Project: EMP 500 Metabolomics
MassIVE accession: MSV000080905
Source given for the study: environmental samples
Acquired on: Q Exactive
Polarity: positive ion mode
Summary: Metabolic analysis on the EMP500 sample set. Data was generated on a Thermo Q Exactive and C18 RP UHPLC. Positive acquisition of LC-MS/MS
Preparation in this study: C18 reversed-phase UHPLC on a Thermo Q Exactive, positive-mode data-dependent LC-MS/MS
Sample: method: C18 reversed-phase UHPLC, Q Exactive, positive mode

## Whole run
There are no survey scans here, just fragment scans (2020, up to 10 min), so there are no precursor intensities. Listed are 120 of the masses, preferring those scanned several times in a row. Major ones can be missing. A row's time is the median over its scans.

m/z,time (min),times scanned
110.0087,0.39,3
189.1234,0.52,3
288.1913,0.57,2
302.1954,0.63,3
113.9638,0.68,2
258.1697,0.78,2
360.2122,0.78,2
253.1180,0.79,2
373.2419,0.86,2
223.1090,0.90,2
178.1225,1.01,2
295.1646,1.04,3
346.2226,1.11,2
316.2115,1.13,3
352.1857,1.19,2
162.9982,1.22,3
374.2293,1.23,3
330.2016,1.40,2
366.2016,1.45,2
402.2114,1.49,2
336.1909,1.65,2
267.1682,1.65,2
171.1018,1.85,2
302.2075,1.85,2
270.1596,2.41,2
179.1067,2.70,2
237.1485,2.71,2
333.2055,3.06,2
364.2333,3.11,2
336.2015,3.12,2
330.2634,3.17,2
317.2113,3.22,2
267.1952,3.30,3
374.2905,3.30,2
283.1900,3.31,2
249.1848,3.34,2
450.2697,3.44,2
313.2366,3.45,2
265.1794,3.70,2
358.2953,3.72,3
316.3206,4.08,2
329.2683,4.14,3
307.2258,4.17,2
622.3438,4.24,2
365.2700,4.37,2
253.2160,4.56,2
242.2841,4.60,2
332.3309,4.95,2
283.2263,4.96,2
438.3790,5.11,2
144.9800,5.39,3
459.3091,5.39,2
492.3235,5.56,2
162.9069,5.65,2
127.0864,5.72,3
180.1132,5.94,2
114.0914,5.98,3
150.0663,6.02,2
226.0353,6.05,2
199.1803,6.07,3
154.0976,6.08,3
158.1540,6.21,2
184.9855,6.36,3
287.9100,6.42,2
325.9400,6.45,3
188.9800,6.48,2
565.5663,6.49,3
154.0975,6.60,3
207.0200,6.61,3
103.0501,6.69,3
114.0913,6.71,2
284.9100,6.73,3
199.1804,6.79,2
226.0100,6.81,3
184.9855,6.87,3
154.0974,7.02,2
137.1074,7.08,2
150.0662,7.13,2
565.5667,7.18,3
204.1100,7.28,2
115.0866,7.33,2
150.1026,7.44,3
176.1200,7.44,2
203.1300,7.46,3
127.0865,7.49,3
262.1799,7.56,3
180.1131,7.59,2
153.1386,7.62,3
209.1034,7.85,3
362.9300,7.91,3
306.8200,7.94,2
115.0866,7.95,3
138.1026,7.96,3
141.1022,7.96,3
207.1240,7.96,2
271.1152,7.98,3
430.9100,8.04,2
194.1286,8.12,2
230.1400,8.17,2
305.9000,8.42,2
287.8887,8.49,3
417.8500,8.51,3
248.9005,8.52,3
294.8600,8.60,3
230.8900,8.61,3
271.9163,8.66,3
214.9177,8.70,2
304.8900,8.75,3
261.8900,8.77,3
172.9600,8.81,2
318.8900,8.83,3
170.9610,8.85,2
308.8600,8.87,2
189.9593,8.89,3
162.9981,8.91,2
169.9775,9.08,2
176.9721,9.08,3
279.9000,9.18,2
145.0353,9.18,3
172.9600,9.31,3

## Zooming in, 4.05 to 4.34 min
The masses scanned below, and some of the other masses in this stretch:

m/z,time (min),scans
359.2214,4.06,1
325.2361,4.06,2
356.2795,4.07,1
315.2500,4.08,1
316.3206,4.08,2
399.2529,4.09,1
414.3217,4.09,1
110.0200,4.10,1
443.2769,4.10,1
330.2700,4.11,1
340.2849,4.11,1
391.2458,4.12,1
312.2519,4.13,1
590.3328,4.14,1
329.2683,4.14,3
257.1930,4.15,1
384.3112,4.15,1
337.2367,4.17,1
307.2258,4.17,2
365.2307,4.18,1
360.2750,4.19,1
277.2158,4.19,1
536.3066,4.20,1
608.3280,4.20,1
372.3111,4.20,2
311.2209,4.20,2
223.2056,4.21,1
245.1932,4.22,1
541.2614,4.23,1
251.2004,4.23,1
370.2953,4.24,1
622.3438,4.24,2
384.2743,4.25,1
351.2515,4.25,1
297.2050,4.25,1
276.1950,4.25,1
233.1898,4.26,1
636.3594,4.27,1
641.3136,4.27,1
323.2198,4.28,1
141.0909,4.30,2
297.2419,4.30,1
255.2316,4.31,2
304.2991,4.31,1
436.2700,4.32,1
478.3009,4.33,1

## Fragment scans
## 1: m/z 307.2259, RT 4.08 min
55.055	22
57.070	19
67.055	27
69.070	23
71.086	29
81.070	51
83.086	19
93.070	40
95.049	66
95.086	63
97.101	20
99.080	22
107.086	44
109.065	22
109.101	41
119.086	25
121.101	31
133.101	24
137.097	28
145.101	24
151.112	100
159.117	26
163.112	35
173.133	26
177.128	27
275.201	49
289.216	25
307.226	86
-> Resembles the [M+H]+ spectrum of FA 18:3;O (m/z 295.2268); the precursor differs by +C. Likely C19H30O3, observed as [M+H]+. The scaffold is a hypothesis.
Annotated peaks:
  55.055: C4H7+
  57.070: C4H9+
  67.055: C5H7+
  69.070: C5H9+
  71.086: C5H11+
  81.070: C6H9+
  83.086: C6H11+
  93.070: C7H9+
  95.049: C6H7O+
  95.086: C7H11+
  97.101: C7H13+
  99.080: C6H11O+
  107.086: C8H11+
  109.065: C7H9O+
  109.101: C8H13+
  119.086: C9H11+
  121.101: C9H13+
  133.101: C10H13+
  137.097: C9H13O+
  145.101: C11H13+
  151.112: C10H15O+
  159.117: C12H15+
  163.112: C11H15O+
  173.133: C13H17+
  177.128: C12H17O+
  289.216: C19H29O2+ (H2O lost)
  307.226: C19H31O3+ (precursor)

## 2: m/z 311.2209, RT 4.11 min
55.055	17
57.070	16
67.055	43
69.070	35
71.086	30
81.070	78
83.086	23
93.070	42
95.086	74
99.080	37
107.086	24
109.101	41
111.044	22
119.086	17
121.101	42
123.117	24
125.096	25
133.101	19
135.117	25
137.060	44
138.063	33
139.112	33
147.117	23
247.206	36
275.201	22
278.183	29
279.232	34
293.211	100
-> Ion formula C18H31O4+; adduct and structure open.
Annotated peaks:
  55.055: C4H7+
  57.070: C4H9+
  67.055: C5H7+
  69.070: C5H9+
  71.086: C5H11+
  81.070: C6H9+
  83.086: C6H11+
  93.070: C7H9+
  95.086: C7H11+
  99.080: C6H11O+
  107.086: C8H11+
  109.101: C8H13+
  111.044: C6H7O2+
  119.086: C9H11+
  121.101: C9H13+
  123.117: C9H15+
  125.096: C8H13O+
  133.101: C10H13+
  135.117: C10H15+
  137.060: C8H9O2+
  139.112: C9H15O+
  147.117: C11H15+
  247.206: C17H27O+ (CH2O2 + H2O lost)
  275.201: C18H27O2+ (2 H2O lost)
  293.211: C18H29O3+ (H2O lost)

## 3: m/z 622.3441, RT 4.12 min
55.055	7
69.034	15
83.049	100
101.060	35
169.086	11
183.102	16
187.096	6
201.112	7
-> Likely formula C29H48O13 ([M+NH4]+, ion C29H52NO13+). Class: Carboxylic acids and derivatives.
Annotated peaks:
  55.055: C4H7+
  69.034: C4H5O+
  83.049: C5H7O+
  101.060: C5H9O2+
  169.086: C9H13O3+
  183.102: C10H15O3+
  187.096: C9H15O4+
  201.112: C10H17O4+

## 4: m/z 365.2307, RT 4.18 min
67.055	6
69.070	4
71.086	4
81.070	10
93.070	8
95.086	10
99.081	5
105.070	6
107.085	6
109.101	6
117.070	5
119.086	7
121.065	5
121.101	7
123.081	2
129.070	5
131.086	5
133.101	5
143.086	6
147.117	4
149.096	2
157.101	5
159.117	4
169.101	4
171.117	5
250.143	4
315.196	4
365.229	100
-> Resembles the [M+H]+ spectrum of 7-hydroxy-1,4a-dimethyl-9-oxo-7-propan-2-yl-2,3,4,4b,5,6,10,10a-octahydrophenanthrene-1-carboxylic acid (CC(C)C1(O)C=C2C(=O)CC3C(C)(C(=O)O)CCCC3(C)C2CC1, m/z 335.2217); the precursor differs by +CH2O. Likely C21H32O5, observed as [M+H]+. The link is tentative.
Annotated peaks:
  67.055: C5H7+
  69.070: C5H9+
  81.070: C6H9+
  93.070: C7H9+
  95.086: C7H11+
  99.081: C6H11O+
  105.070: C8H9+
  107.085: C8H11+
  109.101: C8H13+
  117.070: C9H9+
  119.086: C9H11+
  121.065: C8H9O+
  121.101: C9H13+
  123.081: C8H11O+
  129.070: C10H9+
  131.086: C10H11+
  133.101: C10H13+
  143.086: C11H11+
  147.117: C11H15+
  149.096: C10H13O+
  157.101: C12H13+
  159.117: C12H15+
  169.101: C13H13+
  171.117: C13H15+
  365.229: C21H33O5+ (precursor)

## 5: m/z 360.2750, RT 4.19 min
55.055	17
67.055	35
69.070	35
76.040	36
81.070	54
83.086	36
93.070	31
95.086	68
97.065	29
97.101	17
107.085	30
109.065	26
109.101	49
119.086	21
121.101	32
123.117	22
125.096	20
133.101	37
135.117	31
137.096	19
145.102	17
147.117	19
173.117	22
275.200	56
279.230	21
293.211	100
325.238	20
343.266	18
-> Ion formula C19H38NO5+; adduct and structure open.
Annotated peaks:
  55.055: C4H7+
  67.055: C5H7+
  69.070: C5H9+
  81.070: C6H9+
  83.086: C6H11+
  93.070: C7H9+
  95.086: C7H11+
  97.065: C6H9O+
  97.101: C7H13+
  107.085: C8H11+
  109.065: C7H9O+
  109.101: C8H13+
  119.086: C9H11+
  121.101: C9H13+
  123.117: C9H15+
  125.096: C8H13O+
  133.101: C10H13+
  135.117: C10H15+
  137.096: C9H13O+
  145.102: C11H13+
  147.117: C11H15+
  173.117: C9H17O3+
  275.200: C18H27O2+
  279.230: C18H31O2+
  293.211: C18H29O3+
  325.238: C19H33O4+ (H2O + NH3 lost)

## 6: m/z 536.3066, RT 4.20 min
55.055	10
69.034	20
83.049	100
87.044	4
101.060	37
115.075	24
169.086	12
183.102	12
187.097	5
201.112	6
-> Likely formula C25H42O11 ([M+NH4]+, ion C25H46NO11+). Class: Carboxylic acids and derivatives.
Annotated peaks:
  55.055: C4H7+
  69.034: C4H5O+
  83.049: C5H7O+
  87.044: C4H7O2+
  101.060: C5H9O2+
  115.075: C6H11O2+
  169.086: C9H13O3+
  183.102: C10H15O3+
  187.097: C9H15O4+
  201.112: C10H17O4+

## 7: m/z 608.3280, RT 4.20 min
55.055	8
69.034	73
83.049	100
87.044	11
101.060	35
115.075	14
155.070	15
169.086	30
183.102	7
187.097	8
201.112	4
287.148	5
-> Likely formula C28H46O13 ([M+NH4]+, ion C28H50NO13+). Class: Carboxylic acids and derivatives.
Annotated peaks:
  55.055: C4H7+
  69.034: C4H5O+
  83.049: C5H7O+
  87.044: C4H7O2+
  101.060: C5H9O2+
  115.075: C6H11O2+
  155.070: C8H11O3+
  169.086: C9H13O3+
  183.102: C10H15O3+
  187.097: C9H15O4+
  201.112: C10H17O4+
  287.148: C14H23O6+

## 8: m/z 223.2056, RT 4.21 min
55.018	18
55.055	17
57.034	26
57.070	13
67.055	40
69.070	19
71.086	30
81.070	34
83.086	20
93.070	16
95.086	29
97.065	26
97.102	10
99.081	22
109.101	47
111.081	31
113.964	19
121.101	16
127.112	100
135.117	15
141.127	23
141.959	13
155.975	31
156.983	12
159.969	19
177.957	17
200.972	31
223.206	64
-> Ion formula C15H27O+; adduct and structure open.
Annotated peaks:
  55.018: C3H3O+
  55.055: C4H7+
  57.034: C3H5O+
  57.070: C4H9+
  67.055: C5H7+
  69.070: C5H9+
  71.086: C5H11+
  81.070: C6H9+
  83.086: C6H11+
  93.070: C7H9+
  95.086: C7H11+
  97.065: C6H9O+
  97.102: C7H13+
  99.081: C6H11O+
  109.101: C8H13+
  111.081: C7H11O+
  121.101: C9H13+
  127.112: C8H15O+ (C7H12 lost)
  135.117: C10H15+ (C5H12O lost)
  141.127: C9H17O+ (C6H10 lost)
  223.206: C15H27O+ (precursor)

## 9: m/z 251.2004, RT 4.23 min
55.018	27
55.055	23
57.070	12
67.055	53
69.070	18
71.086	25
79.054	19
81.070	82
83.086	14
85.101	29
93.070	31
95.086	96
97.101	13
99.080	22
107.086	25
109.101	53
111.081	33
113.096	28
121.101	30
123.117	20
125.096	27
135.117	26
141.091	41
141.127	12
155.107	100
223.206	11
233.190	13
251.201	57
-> Ion formula C16H27O2+; adduct and structure open.
Annotated peaks:
  55.018: C3H3O+
  55.055: C4H7+
  57.070: C4H9+
  67.055: C5H7+
  69.070: C5H9+
  71.086: C5H11+
  79.054: C6H7+
  81.070: C6H9+
  83.086: C6H11+
  85.101: C6H13+
  93.070: C7H9+
  95.086: C7H11+
  97.101: C7H13+
  99.080: C6H11O+
  107.086: C8H11+
  109.101: C8H13+
  111.081: C7H11O+
  113.096: C7H13O+
  121.101: C9H13+
  123.117: C9H15+
  125.096: C8H13O+
  135.117: C10H15+
  141.091: C8H13O2+
  141.127: C9H17O+
  155.107: C9H15O2+ (C7H12 lost)
  223.206: C15H27O+ (CO lost)
  233.190: C16H25O+ (H2O lost)
  251.201: C16H27O2+ (precursor)

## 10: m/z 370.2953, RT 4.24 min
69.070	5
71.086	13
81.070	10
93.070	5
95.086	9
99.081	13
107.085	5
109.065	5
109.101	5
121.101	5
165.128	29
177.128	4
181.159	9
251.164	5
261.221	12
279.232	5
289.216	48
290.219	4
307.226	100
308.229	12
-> Likely formula C21H36O4 ([M+NH4]+, ion C21H40NO4+).
Annotated peaks:
  69.070: C5H9+
  71.086: C5H11+
  81.070: C6H9+
  93.070: C7H9+
  95.086: C7H11+
  99.081: C6H11O+
  107.085: C8H11+
  109.065: C7H9O+
  109.101: C8H13+
  121.101: C9H13+
  165.128: C11H17O+
  177.128: C12H17O+
  181.159: C12H21O+
  261.221: C18H29O+
  279.232: C18H31O2+ (C3H9NO2 lost)
  289.216: C19H29O2+
  307.226: C19H31O3+

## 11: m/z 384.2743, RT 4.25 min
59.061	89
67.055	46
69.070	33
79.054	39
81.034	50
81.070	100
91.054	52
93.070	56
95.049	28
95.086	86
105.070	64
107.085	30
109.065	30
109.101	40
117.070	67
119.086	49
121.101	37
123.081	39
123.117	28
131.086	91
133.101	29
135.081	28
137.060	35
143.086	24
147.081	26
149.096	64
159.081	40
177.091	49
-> Ion formula C21H38NO5+; adduct and structure open.
Annotated peaks:
  67.055: C5H7+
  69.070: C5H9+
  79.054: C6H7+
  81.034: C5H5O+
  81.070: C6H9+
  91.054: C7H7+
  93.070: C7H9+
  95.049: C6H7O+
  95.086: C7H11+
  105.070: C8H9+
  107.085: C8H11+
  109.065: C7H9O+
  109.101: C8H13+
  117.070: C9H9+
  119.086: C9H11+
  121.101: C9H13+
  123.081: C8H11O+
  123.117: C9H15+
  131.086: C10H11+
  133.101: C10H13+
  135.081: C9H11O+
  137.060: C8H9O2+
  143.086: C11H11+
  147.081: C10H11O+
  149.096: C10H13O+
  159.081: C11H11O+
  177.091: C11H13O2+

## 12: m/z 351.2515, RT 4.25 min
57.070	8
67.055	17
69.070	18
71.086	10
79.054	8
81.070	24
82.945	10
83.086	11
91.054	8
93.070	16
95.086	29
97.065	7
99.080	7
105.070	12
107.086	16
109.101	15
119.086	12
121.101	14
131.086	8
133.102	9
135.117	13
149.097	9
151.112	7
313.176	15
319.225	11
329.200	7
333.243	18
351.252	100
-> Ion formula C21H35O4+; adduct and structure open.
Annotated peaks:
  57.070: C4H9+
  67.055: C5H7+
  69.070: C5H9+
  71.086: C5H11+
  79.054: C6H7+
  81.070: C6H9+
  83.086: C6H11+
  91.054: C7H7+
  93.070: C7H9+
  95.086: C7H11+
  97.065: C6H9O+
  99.080: C6H11O+
  105.070: C8H9+
  107.086: C8H11+
  109.101: C8H13+
  119.086: C9H11+
  121.101: C9H13+
  131.086: C10H11+
  133.102: C10H13+
  135.117: C10H15+
  149.097: C10H13O+
  151.112: C10H15O+
  319.225: C20H31O3+ (CH4O lost)
  333.243: C21H33O3+ (H2O lost)
  351.252: C21H35O4+ (precursor)

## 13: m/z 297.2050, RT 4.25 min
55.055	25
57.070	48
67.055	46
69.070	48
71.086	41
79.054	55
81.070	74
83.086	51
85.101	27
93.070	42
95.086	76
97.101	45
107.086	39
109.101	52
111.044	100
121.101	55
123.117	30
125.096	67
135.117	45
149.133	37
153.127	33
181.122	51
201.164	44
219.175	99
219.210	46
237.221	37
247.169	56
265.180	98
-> Best ion formula, uncertain: C17H29O4+.
Annotated peaks:
  55.055: C4H7+
  57.070: C4H9+
  67.055: C5H7+
  69.070: C5H9+
  71.086: C5H11+
  79.054: C6H7+
  81.070: C6H9+
  83.086: C6H11+
  85.101: C6H13+
  93.070: C7H9+
  95.086: C7H11+
  97.101: C7H13+
  107.086: C8H11+
  109.101: C8H13+
  111.044: C6H7O2+
  121.101: C9H13+
  123.117: C9H15+
  125.096: C8H13O+
  135.117: C10H15+
  149.133: C11H17+
  153.127: C10H17O+
  181.122: C11H17O2+
  201.164: C15H21+
  219.175: C15H23O+ (C2H6O3 lost)
  219.210: C16H27+ (CH2O4 lost)
  247.169: C16H23O2+
  265.180: C16H25O3+ (CH4O lost)

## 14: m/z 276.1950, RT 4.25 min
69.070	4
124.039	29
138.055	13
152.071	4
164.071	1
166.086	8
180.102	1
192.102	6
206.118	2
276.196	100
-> Likely formula C17H25NO2 ([M+H]+, ion C17H26NO2+).
Annotated peaks:
  69.070: C5H9+
  124.039: C6H6NO2+
  138.055: C7H8NO2+
  152.071: C8H10NO2+
  164.071: C9H10NO2+
  166.086: C9H12NO2+
  180.102: C10H14NO2+ (C7H12 lost)
  192.102: C11H14NO2+ (C6H12 lost)
  206.118: C12H16NO2+ (C5H10 lost)
  276.196: C17H26NO2+ (precursor)
Candidates for C17H25NO2 [M+H]+, with the chance of each:
  CCC1Oc2cc[nH]c(=O)c2C2C(C)CC(C)CC12C, p=20%
  CC1CC(C)C2c3c(ccn(O)c3=O)CC(C)C2(C)C1, p=9%
  none of these, p=71%

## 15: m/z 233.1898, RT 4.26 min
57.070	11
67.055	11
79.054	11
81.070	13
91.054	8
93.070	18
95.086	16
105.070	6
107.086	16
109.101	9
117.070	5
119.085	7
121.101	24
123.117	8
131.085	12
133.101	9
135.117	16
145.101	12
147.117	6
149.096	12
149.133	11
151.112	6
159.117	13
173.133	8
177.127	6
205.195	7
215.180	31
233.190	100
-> Ion formula C16H25O+; adduct and structure open.
Annotated peaks:
  57.070: C4H9+
  67.055: C5H7+
  79.054: C6H7+
  81.070: C6H9+
  91.054: C7H7+
  93.070: C7H9+
  95.086: C7H11+
  105.070: C8H9+
  107.086: C8H11+
  109.101: C8H13+
  117.070: C9H9+
  119.085: C9H11+
  121.101: C9H13+
  123.117: C9H15+
  131.085: C10H11+
  133.101: C10H13+
  135.117: C10H15+ (C6H10O lost)
  145.101: C11H13+ (C5H12O lost)
  147.117: C11H15+ (C5H10O lost)
  149.096: C10H13O+ (C6H12 lost)
  149.133: C11H17+ (C5H8O lost)
  151.112: C10H15O+ (C6H10 lost)
  159.117: C12H15+ (C4H10O lost)
  173.133: C13H17+ (C3H8O lost)
  177.127: C12H17O+ (C4H8 lost)
  205.195: C15H25+ (CO lost)
  215.180: C16H23+ (H2O lost)
  233.190: C16H25O+ (precursor)

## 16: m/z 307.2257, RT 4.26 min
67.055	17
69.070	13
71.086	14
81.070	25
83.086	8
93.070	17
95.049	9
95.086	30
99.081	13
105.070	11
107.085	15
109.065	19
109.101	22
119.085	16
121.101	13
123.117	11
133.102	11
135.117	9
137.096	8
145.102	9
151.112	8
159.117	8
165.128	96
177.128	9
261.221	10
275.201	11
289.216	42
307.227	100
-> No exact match. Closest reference: FA 18:2;O3 ([M+H-2H2O]+ 293.2111), shifted by +14.0157 (+CH2). That gives C19H31O3+. The formula is firmer than the structure.
Annotated peaks:
  67.055: C5H7+
  69.070: C5H9+
  81.070: C6H9+
  83.086: C6H11+
  93.070: C7H9+
  95.049: C6H7O+
  95.086: C7H11+
  105.070: C8H9+
  107.085: C8H11+
  109.065: C7H9O+
  109.101: C8H13+
  119.085: C9H11+
  121.101: C9H13+
  123.117: C9H15+
  133.102: C10H13+
  135.117: C10H15+
  137.096: C9H13O+
  145.102: C11H13+
  151.112: C10H15O+
  159.117: C12H15+
  165.128: C11H17O+
  177.128: C12H17O+
  261.221: C18H29O+ (CH2O2 lost)
  275.201: C18H27O2+ (CH4O lost)
  289.216: C19H29O2+ (H2O lost)
  307.227: C19H31O3+ (precursor)

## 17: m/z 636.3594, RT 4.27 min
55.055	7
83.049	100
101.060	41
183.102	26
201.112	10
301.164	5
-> Likely formula C30H50O13 ([M+NH4]+, ion C30H54NO13+).
Annotated peaks:
  55.055: C4H7+
  83.049: C5H7O+
  101.060: C5H9O2+
  183.102: C10H15O3+
  201.112: C10H17O4+
  301.164: C15H25O6+

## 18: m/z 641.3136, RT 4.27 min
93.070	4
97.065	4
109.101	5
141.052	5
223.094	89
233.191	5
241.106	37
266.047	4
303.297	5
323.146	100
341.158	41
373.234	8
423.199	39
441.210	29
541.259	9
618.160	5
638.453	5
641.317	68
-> Elutes with scan 17, and together they fit one molecule, C30H50O13, as [M+NH4]+ there and [M+Na]+ here. That would make the ion C30H50NaO13+.
Annotated peaks:
  93.070: C7H9+
  97.065: C6H9O+
  109.101: C8H13+
  141.052: C5H10NaO3+
  223.094: C10H16NaO4+
  233.191: C16H25O+
  241.106: C10H18NaO5+
  323.146: C15H24NaO6+
  373.234: C21H34NaO4+
  423.199: C20H32NaO8+
  541.259: C25H42NaO11+
  641.317: C30H50NaO13+ (precursor)

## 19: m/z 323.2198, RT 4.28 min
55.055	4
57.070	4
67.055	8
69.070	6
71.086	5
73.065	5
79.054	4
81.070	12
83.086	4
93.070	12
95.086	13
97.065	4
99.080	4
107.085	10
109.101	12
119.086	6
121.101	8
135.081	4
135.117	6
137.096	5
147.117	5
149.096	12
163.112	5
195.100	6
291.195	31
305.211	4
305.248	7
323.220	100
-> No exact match. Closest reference: FA 18:3;O ([M+H]+ 295.2268), shifted by +27.9949 (+CO). Likely C19H30O4, observed as [M+H]+. The scaffold is a hypothesis.
Annotated peaks:
  55.055: C4H7+
  57.070: C4H9+
  67.055: C5H7+
  69.070: C5H9+
  71.086: C5H11+
  79.054: C6H7+
  81.070: C6H9+
  83.086: C6H11+
  93.070: C7H9+
  95.086: C7H11+
  97.065: C6H9O+
  99.080: C6H11O+
  107.085: C8H11+
  109.101: C8H13+
  119.086: C9H11+
  121.101: C9H13+
  135.081: C9H11O+
  135.117: C10H15+
  137.096: C9H13O+
  147.117: C11H15+
  149.096: C10H13O+
  163.112: C11H15O+
  305.211: C19H29O3+ (H2O lost)
  323.220: C19H31O4+ (precursor)

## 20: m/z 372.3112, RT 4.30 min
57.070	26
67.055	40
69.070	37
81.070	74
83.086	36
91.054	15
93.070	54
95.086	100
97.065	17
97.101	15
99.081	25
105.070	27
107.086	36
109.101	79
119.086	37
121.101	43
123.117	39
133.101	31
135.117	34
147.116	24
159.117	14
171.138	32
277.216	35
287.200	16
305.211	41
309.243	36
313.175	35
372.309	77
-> Likely formula C21H38O4 ([M+NH4]+, ion C21H42NO4+).
Annotated peaks:
  57.070: C4H9+
  67.055: C5H7+
  69.070: C5H9+
  81.070: C6H9+
  83.086: C6H11+
  91.054: C7H7+
  93.070: C7H9+
  95.086: C7H11+
  97.065: C6H9O+
  97.101: C7H13+
  99.081: C6H11O+
  105.070: C8H9+
  107.086: C8H11+
  109.101: C8H13+
  119.086: C9H11+
  121.101: C9H13+
  123.117: C9H15+
  133.101: C10H13+
  135.117: C10H15+
  147.116: C11H15+
  159.117: C12H15+
  171.138: C10H19O2+
  277.216: C18H29O2+
  309.243: C19H33O3+
  372.309: C21H42NO4+ (precursor)

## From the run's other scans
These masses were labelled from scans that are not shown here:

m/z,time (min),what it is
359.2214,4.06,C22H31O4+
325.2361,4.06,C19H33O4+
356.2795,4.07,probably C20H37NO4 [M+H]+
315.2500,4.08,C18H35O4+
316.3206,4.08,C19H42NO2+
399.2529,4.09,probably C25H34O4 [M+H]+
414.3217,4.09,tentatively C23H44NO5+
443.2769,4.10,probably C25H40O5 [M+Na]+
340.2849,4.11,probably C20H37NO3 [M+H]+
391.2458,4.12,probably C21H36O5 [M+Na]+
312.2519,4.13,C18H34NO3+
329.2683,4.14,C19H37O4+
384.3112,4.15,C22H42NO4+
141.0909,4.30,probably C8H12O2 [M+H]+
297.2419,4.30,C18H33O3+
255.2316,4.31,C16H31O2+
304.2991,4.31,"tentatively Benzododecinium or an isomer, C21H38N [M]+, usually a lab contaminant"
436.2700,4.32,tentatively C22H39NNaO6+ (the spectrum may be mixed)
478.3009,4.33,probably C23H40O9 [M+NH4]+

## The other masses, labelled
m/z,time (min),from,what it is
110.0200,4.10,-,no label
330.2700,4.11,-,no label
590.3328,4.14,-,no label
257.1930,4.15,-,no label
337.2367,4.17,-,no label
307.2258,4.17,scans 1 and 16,probably C19H30O3 [M+H]+
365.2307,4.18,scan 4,probably C21H32O5 [M+H]+
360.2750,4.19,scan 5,C19H38NO5+
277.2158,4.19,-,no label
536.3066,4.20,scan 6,probably C25H42O11 [M+NH4]+
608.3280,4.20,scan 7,probably C28H46O13 [M+NH4]+
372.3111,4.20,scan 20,probably C21H38O4 [M+NH4]+
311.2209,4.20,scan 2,C18H31O4+
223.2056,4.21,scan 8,C15H27O+
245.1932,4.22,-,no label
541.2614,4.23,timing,probably [M+Na]+ of the molecule that gives 536.3066 (C25H42O11)
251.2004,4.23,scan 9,C16H27O2+
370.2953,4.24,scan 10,probably C21H36O4 [M+NH4]+
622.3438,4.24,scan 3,probably C29H48O13 [M+NH4]+
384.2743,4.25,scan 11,C21H38NO5+
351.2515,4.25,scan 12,C21H35O4+
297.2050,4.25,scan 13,tentatively C17H29O4+
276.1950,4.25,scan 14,probably C17H25NO2 [M+H]+
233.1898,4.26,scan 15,C16H25O+
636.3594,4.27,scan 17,probably C30H50O13 [M+NH4]+
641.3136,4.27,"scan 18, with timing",probably [M+Na]+ of the molecule that gives 636.3594 (C30H50O13)
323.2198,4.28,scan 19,probably C19H30O4 [M+H]+

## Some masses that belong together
- At 4.20 min, 2 masses probably come from one molecule, C25H42O11: 536.3066 [M+NH4]+ and 541.2614 [M+Na]+.
- At 4.27 min, 2 masses probably come from one molecule, C30H50O13: 636.3594 [M+NH4]+ and 641.3136 [M+Na]+.